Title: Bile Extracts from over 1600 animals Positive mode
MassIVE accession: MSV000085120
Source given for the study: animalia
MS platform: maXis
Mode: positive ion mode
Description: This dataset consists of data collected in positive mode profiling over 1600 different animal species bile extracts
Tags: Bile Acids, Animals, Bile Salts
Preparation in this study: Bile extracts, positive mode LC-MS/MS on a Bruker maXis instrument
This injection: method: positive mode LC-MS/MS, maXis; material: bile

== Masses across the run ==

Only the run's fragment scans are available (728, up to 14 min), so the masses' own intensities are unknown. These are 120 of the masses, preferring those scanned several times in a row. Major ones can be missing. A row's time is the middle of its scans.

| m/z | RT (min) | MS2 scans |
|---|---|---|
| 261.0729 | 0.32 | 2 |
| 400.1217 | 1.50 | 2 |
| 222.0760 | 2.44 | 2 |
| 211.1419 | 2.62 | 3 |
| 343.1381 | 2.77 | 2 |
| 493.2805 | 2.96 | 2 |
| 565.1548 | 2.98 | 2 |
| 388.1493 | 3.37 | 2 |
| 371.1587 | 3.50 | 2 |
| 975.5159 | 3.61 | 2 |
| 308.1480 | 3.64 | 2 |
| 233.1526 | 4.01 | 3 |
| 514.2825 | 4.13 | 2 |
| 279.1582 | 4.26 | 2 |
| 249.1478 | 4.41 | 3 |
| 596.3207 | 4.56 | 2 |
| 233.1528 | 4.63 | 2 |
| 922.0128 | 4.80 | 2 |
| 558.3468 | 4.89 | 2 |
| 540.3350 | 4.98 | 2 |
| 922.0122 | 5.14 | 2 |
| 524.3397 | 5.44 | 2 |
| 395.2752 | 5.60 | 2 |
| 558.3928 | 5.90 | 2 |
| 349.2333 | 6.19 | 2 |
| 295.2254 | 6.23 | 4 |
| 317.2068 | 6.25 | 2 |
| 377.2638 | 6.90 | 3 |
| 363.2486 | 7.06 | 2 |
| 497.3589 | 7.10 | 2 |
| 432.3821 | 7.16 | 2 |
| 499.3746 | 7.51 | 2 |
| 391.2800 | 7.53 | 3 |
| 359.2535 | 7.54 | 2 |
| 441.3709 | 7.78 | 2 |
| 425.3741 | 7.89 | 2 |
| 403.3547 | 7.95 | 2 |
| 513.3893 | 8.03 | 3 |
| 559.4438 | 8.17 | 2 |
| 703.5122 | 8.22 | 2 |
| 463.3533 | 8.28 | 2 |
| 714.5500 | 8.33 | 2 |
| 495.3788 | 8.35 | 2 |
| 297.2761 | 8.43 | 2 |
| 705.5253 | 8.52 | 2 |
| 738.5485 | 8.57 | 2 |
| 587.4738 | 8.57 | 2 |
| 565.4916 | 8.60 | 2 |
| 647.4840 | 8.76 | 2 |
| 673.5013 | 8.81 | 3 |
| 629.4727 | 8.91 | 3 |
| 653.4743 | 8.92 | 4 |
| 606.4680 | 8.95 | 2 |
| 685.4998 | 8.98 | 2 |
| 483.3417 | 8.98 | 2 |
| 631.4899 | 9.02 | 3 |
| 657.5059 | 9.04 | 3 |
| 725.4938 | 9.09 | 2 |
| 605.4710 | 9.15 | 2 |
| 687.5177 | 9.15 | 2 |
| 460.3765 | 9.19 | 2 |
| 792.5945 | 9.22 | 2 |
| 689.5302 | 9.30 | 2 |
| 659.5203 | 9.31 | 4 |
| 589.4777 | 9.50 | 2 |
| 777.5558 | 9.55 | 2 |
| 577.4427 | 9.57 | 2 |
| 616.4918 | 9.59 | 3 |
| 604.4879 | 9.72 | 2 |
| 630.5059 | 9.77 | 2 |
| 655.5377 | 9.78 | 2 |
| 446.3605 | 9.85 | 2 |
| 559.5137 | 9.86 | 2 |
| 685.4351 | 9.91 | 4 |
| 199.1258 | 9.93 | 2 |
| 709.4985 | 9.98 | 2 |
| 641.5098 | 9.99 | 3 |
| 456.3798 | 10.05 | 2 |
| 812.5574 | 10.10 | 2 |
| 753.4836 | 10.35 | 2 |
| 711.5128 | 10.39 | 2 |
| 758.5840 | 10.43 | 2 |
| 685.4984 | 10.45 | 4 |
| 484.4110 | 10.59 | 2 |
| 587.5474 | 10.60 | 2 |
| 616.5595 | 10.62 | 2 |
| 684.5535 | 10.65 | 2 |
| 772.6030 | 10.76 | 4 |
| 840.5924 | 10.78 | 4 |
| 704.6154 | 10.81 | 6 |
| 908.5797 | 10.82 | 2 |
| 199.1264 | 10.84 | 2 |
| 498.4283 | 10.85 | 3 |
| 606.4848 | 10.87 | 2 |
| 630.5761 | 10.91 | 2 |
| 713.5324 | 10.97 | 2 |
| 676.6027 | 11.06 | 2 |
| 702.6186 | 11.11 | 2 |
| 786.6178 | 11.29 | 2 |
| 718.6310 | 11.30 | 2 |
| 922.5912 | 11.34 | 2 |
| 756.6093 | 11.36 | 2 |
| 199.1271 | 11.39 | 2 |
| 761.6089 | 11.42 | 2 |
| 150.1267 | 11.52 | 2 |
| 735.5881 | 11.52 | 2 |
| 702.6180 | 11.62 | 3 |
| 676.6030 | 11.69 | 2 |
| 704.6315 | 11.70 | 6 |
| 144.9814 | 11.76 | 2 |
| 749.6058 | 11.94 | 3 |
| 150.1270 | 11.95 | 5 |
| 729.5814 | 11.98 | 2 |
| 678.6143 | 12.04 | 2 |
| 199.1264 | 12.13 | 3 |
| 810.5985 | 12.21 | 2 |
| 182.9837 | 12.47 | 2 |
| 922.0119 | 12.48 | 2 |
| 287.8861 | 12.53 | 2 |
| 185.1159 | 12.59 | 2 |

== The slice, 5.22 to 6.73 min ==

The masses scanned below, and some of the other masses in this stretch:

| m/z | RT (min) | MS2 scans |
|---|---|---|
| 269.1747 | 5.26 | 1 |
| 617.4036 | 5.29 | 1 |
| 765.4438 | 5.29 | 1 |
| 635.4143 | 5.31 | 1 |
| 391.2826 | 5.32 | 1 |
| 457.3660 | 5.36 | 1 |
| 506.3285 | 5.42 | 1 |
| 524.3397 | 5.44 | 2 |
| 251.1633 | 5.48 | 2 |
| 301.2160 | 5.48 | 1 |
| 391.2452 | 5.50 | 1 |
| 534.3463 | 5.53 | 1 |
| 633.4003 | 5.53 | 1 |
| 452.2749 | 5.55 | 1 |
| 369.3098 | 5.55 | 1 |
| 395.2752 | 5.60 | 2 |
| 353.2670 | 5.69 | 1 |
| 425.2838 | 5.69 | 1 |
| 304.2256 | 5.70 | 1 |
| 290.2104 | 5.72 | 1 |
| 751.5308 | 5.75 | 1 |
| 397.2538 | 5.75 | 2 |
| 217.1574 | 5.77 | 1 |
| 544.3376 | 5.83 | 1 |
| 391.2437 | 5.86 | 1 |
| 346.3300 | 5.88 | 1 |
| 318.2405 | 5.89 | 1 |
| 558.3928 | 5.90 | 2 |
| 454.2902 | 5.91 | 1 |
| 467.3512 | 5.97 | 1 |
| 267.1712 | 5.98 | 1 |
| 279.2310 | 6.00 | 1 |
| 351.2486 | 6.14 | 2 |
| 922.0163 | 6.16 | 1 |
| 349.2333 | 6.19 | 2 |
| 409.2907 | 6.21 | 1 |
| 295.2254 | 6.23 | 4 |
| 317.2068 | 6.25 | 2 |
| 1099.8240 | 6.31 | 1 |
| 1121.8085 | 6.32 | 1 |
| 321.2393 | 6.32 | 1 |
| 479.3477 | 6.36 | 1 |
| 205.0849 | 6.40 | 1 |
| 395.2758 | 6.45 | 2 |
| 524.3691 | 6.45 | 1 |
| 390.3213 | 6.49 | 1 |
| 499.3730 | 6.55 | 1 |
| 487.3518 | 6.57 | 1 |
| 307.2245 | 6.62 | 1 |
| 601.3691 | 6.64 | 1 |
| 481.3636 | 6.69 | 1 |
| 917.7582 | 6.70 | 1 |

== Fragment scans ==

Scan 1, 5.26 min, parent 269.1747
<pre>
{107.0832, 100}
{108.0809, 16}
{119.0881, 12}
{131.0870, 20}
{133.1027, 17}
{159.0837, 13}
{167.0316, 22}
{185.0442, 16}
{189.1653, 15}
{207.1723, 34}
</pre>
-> Best ion formula, uncertain: C15H25O4+.

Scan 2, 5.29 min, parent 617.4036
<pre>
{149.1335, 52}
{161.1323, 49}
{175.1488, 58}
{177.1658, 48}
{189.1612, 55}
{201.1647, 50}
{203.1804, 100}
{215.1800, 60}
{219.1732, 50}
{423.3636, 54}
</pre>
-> Composition C36H57O8+; not identified further.
Peak formulas, by exact mass: 161.1323 C12H17+ | 175.1488 C13H19+ | 201.1647 C15H21+ | 203.1804 C15H23+ | 215.1800 C16H23+ | 219.1732 C15H23O+ | 423.3636 C30H47O+
Chance of each structure for C36H58O9 [M+H-H2O]+: soyasapogenol B 3-O-beta-glucuronide, CC1(C)CC(O)C2(C)CCC3(C)C(=CCC4C5(C)CCC(OC6OC(C(=O)O)C(O)C(O)C6O)C(C)(CO)C5CCC43C)C2C1, p=22% | none of these, p=78%

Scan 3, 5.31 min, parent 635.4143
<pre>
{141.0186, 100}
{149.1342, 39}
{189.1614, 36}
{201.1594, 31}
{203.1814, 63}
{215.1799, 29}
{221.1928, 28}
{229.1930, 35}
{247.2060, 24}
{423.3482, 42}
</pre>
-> Composition C36H59O9+; not identified further.

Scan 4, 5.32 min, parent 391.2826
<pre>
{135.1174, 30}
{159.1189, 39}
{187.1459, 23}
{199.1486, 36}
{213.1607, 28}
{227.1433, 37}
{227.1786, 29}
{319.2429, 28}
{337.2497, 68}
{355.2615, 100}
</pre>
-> C24H39O4+; most likely C24H38O4 as [M+H]+. No structure assigned. Class: Steroids and steroid derivatives.
Peak formulas, by exact mass: 135.1174 C10H15+ | 199.1486 C15H19+ | 227.1786 C17H23+ | 319.2429 C24H31+ | 337.2497 C24H33O+ (loss of 3 H2O) | 355.2615 C24H35O2+ (loss of 2 H2O)
Chance of each structure for C24H38O4 [M+H]+: 3a,7k-chenodeoxy-cholic-acid, CC(CCC(=O)O)C1CCC2C3C(=O)CC4CC(O)CCC4(C)C3CCC12C, p=23% | 3alpha,12beta-Dihydroxy-5beta-chol-6-en-24-oic Acid, CC(CCC(=O)O)C1CCC2C3C=CC4CC(O)CCC4(C)C3CC(O)C12C, p=12% | CC(CCC(=O)O)C1CCC2C3CC(=O)C4CC(O)CCC4(C)C3CCC12C, p=10% | 1alpha-Hydroxy-3-oxo-5beta-cholan-24-oic Acid, CC(CCC(=O)O)C1CCC2C3CCC4CC(=O)CC(O)C4(C)C3CCC12C, p=4% | 3beta-Hydroxy-11-oxo-5beta-cholan-24-oic Acid, CC(CCC(=O)O)C1CCC2C3CCC4CC(O)CCC4(C)C3C(=O)CC12C, p=3% | none of these, p=48%

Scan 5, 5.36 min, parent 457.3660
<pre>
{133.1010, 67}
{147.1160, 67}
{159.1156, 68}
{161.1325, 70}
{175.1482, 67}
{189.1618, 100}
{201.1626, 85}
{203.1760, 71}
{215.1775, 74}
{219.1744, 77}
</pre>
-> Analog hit: Soyaspongenol C | CC1(C)C=CC2(C)CCC3(C)C(=CCC4C5(C)CCC(O)C(C)(CO)C5CCC43C)C2C1 | [M+H]+ | delta +15.9949 | +O. Likely C30H48O3, observed as [M+H]+. The formula is firmer than the structure.
Peak formulas, by exact mass: 133.1010 C10H13+ | 147.1160 C11H15+ | 159.1156 C12H15+ | 161.1325 C12H17+ | 175.1482 C13H19+ | 189.1618 C14H21+ | 201.1626 C15H21+ | 215.1775 C16H23+ | 219.1744 C15H23O+

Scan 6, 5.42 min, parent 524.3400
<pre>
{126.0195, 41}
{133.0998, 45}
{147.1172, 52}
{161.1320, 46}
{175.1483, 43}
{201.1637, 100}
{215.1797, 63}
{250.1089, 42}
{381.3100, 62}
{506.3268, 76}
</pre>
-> [M+H-H2O]+ of C29H51NO6S; a weak lead is 3alpha,7alpha-dihydroxy-5beta-cholestan-26-oyl taurine, CC(CCCC(C)C1CCC2C3C(O)CC4CC(O)CCC4(C)C3CCC12C)C(=O)NCCS(=O)(=O)O or something close to it.
Peak formulas, by exact mass: 133.0998 C10H13+ | 147.1172 C11H15+ | 161.1320 C12H17+ | 175.1483 C13H19+ | 201.1637 C15H21+ | 215.1797 C16H23+ | 250.1089 C10H20NO4S+ | 506.3268 C29H48NO4S+ (loss of H2O)
Chance of each structure for C29H51NO6S [M+H-H2O]+: 3alpha,7alpha-dihydroxy-5beta-cholestan-26-oyl taurine, CC(CCCC(C)C1CCC2C3C(O)CC4CC(O)CCC4(C)C3CCC12C)C(=O)NCCS(=O)(=O)O, p=41% | none of these, p=59%

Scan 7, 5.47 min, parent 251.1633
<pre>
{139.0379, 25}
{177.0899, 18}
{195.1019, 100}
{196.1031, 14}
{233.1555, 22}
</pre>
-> Tentatively 3,5-Di-Tert-Butyl-4-Hydroxybenzoic Acid, CC(C)(C)c1cc(C(=O)O)cc(C(C)(C)C)c1O (C15H22O3, [M+H]+). A better scan would help confirm this.
Peak formulas, by exact mass: 139.0379 C7H7O3+ | 177.0899 C11H13O2+ (loss of C4H10O) | 195.1019 C11H15O3+ (loss of C4H8)
Chance of each structure for C15H22O3 [M+H]+: 3,5-Di-Tert-Butyl-4-Hydroxybenzoic Acid, CC(C)(C)c1cc(C(=O)O)cc(C(C)(C)C)c1O, p=67% | none of these, p=33%

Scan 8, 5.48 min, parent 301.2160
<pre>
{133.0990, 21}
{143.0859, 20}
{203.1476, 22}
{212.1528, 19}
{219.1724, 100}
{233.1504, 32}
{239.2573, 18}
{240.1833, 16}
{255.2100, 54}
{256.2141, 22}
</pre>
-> Composition C20H29O2+; not identified further.
Peak formulas, by exact mass: 143.0859 C11H11+ | 219.1724 C15H23O+ (loss of C5H6O) | 255.2100 C19H27+ (loss of CH2O2)

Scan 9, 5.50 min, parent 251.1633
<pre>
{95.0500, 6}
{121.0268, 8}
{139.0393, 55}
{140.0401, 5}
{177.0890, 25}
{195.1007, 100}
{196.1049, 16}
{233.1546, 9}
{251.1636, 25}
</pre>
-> Likely 3,5-Di-Tert-Butyl-4-Hydroxybenzoic Acid, CC(C)(C)c1cc(C(=O)O)cc(C(C)(C)C)c1O (C15H22O3, [M+H]+). Class: Benzene and substituted derivatives.
Peak formulas, by exact mass: 95.0500 C6H7O+ | 121.0268 C7H5O2+ | 139.0393 C7H7O3+ | 177.0890 C11H13O2+ (loss of C4H10O) | 195.1007 C11H15O3+ (piece *c1cc(C(=O)O)cc(C(C)(C)C)c1O) | 233.1546 C15H21O2+ (loss of H2O) | 251.1636 precursor
Chance of each structure for C15H22O3 [M+H]+: 3,5-Di-Tert-Butyl-4-Hydroxybenzoic Acid, CC(C)(C)c1cc(C(=O)O)cc(C(C)(C)C)c1O, p=71% | none of these, p=29%

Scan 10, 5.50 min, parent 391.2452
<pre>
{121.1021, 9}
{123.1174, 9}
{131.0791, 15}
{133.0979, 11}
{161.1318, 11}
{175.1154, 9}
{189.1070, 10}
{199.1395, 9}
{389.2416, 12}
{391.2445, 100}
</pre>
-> Best ion formula, uncertain: C21H36NaO5+. A better scan would help confirm this.

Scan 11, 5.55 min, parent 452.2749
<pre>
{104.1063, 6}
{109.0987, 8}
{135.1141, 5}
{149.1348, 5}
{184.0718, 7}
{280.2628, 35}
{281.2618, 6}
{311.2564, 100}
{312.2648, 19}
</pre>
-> Composition C21H43NO7P+; not identified further. Class: Glycerophospholipids.
Peak formulas, by exact mass: 104.1063 C5H14NO+ | 184.0718 C5H15NO4P+ | 280.2628 C18H34NO+ | 311.2564 C19H35O3+

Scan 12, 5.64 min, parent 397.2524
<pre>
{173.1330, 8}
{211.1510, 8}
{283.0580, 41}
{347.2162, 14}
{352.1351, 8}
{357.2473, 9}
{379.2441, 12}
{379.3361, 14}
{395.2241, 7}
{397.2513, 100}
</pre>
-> Best ion formula, uncertain: C20H38NaO6+. A better scan would help confirm this.

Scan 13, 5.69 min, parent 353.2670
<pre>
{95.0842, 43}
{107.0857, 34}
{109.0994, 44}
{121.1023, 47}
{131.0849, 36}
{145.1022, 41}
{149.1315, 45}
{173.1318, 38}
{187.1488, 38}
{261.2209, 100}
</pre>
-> C21H37O4+; most likely C21H36O4 as [M+H]+. No structure assigned. Class: Fatty Acyls.
Peak formulas, by exact mass: 95.0842 C7H11+ | 107.0857 C8H11+ | 131.0849 C10H11+ | 149.1315 C11H17+ | 173.1318 C13H17+ | 187.1488 C14H19+ | 261.2209 C18H29O+ (loss of C3H8O3)

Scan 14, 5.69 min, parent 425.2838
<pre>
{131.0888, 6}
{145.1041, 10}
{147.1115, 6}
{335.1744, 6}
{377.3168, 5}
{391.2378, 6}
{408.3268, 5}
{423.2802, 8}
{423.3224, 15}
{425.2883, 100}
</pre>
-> By mass alone: 147.1115 C6H15N2O2+. Formula: undetermined. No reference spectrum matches.

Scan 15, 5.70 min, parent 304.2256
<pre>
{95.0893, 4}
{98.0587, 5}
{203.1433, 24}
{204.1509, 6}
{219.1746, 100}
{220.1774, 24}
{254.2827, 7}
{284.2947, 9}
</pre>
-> Composition C19H30NO2+; not identified further.
Peak formulas, by exact mass: 98.0587 C5H8NO+ | 203.1433 C14H19O+ | 219.1746 C15H23O+ (loss of C4H7NO)

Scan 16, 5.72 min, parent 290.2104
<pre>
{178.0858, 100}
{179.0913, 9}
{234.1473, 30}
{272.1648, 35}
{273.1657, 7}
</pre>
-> Composition C18H28NO2+; not identified further. A better scan would help confirm this.
Peak formulas, by exact mass: 178.0858 C10H12NO2+ | 234.1473 C14H20NO2+ (loss of C4H8)

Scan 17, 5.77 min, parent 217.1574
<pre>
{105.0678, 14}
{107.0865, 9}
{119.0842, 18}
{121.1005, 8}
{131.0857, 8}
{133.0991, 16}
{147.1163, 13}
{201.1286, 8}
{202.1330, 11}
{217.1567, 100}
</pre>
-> Composition C15H21O+; not identified further.

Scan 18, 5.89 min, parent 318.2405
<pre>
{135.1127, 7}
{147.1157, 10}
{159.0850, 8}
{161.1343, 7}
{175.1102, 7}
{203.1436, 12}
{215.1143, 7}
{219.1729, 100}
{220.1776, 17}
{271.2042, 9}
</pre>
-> Best ion formula, uncertain: C20H32NO2+.
Peak formulas, by exact mass: 147.1157 C11H15+ | 175.1102 C12H15O+ | 203.1436 C14H19O+ | 219.1729 C15H23O+ (loss of C5H9NO) | 271.2042 C19H27O+ (loss of CH5NO)

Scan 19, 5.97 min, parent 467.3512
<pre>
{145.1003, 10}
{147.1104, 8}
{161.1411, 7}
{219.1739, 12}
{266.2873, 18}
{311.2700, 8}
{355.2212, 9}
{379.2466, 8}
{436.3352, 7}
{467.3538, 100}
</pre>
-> By mass alone: 145.1003 C11H13+. Formula: undetermined. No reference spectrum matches.

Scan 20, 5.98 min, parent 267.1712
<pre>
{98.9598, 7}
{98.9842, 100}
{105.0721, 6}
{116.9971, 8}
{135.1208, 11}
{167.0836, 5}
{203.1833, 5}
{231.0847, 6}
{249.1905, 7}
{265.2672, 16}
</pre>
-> C12H28O4P+; most likely C12H27O4P as [M+H]+. No structure assigned.
Peak formulas, by exact mass: 98.9842 H4O4P+ | 167.0836 C6H16O3P+
Chance of each structure for C12H27O4P [M+H]+: Tributyl phosphate, CCCCOP(=O)(OCCCC)OCCCC, p=9% | Triisobutyl phosphate, CC(C)COP(=O)(OCC(C)C)OCC(C)C, p=4% | none of these, p=87%

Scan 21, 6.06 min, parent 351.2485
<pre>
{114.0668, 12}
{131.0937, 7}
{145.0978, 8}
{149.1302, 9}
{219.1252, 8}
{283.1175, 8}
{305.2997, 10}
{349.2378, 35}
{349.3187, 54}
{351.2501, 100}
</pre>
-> Best ion formula, uncertain: C19H36NaO4+. Another ion of the same compound would help confirm this.

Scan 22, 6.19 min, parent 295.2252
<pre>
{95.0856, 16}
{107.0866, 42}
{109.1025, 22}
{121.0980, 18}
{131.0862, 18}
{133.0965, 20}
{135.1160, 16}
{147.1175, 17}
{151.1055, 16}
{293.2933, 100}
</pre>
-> Composition C18H31O3+; not identified further. Much of the strong signal is not assigned to this ion.

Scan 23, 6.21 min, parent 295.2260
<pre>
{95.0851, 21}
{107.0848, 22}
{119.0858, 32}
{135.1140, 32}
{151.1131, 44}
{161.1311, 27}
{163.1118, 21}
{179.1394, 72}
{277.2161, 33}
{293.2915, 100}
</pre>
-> Composition C18H31O3+; not identified further.

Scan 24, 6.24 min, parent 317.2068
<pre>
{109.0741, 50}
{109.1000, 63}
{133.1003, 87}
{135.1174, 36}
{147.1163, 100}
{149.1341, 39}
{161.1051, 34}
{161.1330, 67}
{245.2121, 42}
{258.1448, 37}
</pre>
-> Composition C18H30NaO3+; not identified further. Another ion of the same compound would help confirm this. Much of the strong signal is not assigned to this ion.

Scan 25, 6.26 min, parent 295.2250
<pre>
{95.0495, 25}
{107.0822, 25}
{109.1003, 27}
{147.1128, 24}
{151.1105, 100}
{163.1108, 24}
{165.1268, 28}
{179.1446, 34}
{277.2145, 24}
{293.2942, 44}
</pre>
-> Composition C18H31O3+; not identified further.
Peak formulas, by exact mass: 95.0495 C6H7O+ | 109.1003 C8H13+ | 151.1105 C10H15O+ | 163.1108 C11H15O+ | 165.1268 C11H17O+ | 277.2145 C18H29O2+ (loss of H2O)

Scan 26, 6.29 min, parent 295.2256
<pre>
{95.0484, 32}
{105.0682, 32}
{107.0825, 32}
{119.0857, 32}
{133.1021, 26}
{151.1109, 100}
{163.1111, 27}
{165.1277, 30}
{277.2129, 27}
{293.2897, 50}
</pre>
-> Composition C18H31O3+; not identified further.

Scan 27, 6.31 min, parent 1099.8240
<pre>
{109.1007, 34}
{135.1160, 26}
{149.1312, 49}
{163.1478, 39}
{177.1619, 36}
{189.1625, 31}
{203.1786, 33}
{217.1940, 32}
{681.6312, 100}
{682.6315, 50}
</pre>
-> By mass alone: 163.1478 C12H19+, 135.1160 C10H15+, 109.1007 C8H13+. Formula: undetermined. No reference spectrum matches.

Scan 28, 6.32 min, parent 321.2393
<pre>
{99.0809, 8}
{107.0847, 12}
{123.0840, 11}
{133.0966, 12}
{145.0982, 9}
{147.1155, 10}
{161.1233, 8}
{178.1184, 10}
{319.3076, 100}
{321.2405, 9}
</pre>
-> Best ion formula, uncertain: C20H33O3+. A better scan would help confirm this. Much of the strong signal is not assigned to this ion.

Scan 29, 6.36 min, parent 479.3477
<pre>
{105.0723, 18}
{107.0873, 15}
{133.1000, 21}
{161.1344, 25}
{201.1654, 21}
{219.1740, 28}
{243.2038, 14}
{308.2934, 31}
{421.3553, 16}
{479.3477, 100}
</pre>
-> Formula: undetermined. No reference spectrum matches.

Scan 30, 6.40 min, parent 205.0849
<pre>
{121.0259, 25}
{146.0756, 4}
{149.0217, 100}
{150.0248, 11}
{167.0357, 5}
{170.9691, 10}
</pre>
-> C12H13O3+; most likely C12H12O3 as [M+H]+. No structure assigned.
Peak formulas, by exact mass: 149.0217 C8H5O3+ (loss of C4H8)

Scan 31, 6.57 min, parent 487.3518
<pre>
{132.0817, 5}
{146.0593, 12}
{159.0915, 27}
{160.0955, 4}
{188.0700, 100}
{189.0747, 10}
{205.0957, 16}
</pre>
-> Composition C29H47N2O4+; not identified further. Class: Carboxylic acids and derivatives.
Peak formulas, by exact mass: 146.0593 C9H8NO+ | 159.0915 C10H11N2+ | 188.0700 C11H10NO2+ | 205.0957 C11H13N2O2+

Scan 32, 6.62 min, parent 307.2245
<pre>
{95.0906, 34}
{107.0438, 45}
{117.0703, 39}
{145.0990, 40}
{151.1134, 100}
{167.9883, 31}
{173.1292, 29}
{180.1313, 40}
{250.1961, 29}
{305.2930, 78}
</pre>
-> Best ion formula, uncertain: C19H31O3+. A better scan would help confirm this.

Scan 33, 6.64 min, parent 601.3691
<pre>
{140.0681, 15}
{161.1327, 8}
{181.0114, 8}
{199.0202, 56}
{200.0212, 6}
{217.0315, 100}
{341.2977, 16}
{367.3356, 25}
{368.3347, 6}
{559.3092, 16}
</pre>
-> C33H54NaO8+; most likely C33H54O8 as [M+Na]+. No structure assigned. Class: Steroids and steroid derivatives.
Peak formulas, by exact mass: 161.1327 C12H17+ | 199.0202 C6H8NaO6+ | 217.0315 C6H10NaO7+ | 367.3356 C27H43+

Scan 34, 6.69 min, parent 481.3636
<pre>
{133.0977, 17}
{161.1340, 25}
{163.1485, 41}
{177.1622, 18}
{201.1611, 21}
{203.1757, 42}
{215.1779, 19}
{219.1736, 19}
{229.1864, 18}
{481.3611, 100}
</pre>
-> By mass alone: 163.1485 C12H19+. Formula: undetermined. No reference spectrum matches.

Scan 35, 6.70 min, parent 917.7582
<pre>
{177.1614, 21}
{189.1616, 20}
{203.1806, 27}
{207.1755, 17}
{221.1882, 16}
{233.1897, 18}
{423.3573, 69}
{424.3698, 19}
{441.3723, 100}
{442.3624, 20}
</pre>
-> Composition C60H101O6+; not identified further.
Peak formulas, by exact mass: 221.1882 C15H25O+ | 233.1897 C16H25O+ | 441.3723 C30H49O2+

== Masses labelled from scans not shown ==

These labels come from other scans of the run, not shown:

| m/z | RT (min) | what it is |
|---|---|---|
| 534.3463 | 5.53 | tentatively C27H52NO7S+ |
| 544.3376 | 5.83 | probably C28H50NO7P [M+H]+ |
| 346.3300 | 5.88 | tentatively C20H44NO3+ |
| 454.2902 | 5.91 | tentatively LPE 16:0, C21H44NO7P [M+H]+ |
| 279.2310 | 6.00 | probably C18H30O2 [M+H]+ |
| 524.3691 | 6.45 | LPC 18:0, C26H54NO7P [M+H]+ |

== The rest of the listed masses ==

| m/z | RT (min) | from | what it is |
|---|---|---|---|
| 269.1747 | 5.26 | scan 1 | tentatively C15H25O4+ |
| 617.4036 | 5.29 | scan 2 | C36H57O8+ |
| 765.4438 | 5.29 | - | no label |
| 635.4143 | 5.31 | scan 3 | probably C36H59O9+ |
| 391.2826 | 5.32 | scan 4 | probably C24H38O4 [M+H]+ |
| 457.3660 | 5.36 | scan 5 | probably C30H48O3 [M+H]+ |
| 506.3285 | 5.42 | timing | probably [M+H-2H2O]+ of the molecule that gives 524.3397 (C29H51NO6S) |
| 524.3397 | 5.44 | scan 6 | tentatively 3alpha,7alpha-dihydroxy-5beta-cholestan-26-oyl taurine or an isomer, C29H51NO6S [M+H-H2O]+ |
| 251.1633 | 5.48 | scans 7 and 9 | likely 3,5-Di-Tert-Butyl-4-Hydroxybenzoic Acid, C15H22O3 [M+H]+, usually a lab contaminant |
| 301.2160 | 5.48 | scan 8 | C20H29O2+ |
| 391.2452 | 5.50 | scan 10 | tentatively C21H36NaO5+ |
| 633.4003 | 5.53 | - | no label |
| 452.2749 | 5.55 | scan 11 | C21H43NO7P+ |
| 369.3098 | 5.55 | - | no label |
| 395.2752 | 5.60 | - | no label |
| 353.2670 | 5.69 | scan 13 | probably C21H36O4 [M+H]+ |
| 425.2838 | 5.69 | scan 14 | no label |
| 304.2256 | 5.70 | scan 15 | C19H30NO2+ |
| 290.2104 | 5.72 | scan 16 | probably C18H28NO2+ |
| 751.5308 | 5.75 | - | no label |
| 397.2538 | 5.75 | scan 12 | tentatively C20H38NaO6+ |
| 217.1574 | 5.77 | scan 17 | probably C15H21O+ |
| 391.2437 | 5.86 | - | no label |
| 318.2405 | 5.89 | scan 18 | tentatively C20H32NO2+ |
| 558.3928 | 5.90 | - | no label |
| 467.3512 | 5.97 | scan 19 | no label |
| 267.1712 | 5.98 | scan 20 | probably C12H27O4P [M+H]+ |
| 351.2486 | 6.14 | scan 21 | tentatively C19H36NaO4+ |
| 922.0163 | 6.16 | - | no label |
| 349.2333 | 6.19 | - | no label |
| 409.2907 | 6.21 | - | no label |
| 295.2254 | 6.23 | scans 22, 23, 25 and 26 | probably C18H31O3+ (the spectrum may be mixed) |
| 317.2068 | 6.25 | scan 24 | probably C18H30NaO3+ (the spectrum may be mixed) |
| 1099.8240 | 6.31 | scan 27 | no label |
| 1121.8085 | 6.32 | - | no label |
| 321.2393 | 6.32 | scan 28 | tentatively C20H33O3+ (the spectrum may be mixed) |
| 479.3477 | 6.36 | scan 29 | no label |
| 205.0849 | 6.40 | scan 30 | probably C12H12O3 [M+H]+ |
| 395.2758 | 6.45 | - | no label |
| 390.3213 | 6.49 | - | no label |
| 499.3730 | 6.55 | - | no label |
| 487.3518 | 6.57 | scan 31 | C29H47N2O4+ |
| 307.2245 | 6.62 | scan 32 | tentatively C19H31O3+ |
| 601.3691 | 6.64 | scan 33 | probably C33H54O8 [M+Na]+ |
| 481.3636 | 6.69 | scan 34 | no label |
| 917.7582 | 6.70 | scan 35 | C60H101O6+ |

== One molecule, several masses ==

- At 5.44 min, 2 masses probably come from one molecule, tentatively 3alpha,7alpha-dihydroxy-5beta-cholestan-26-oyl taurine or an isomer (C29H51NO6S): 524.3397 [M+H-H2O]+ and 506.3285 [M+H-2H2O]+.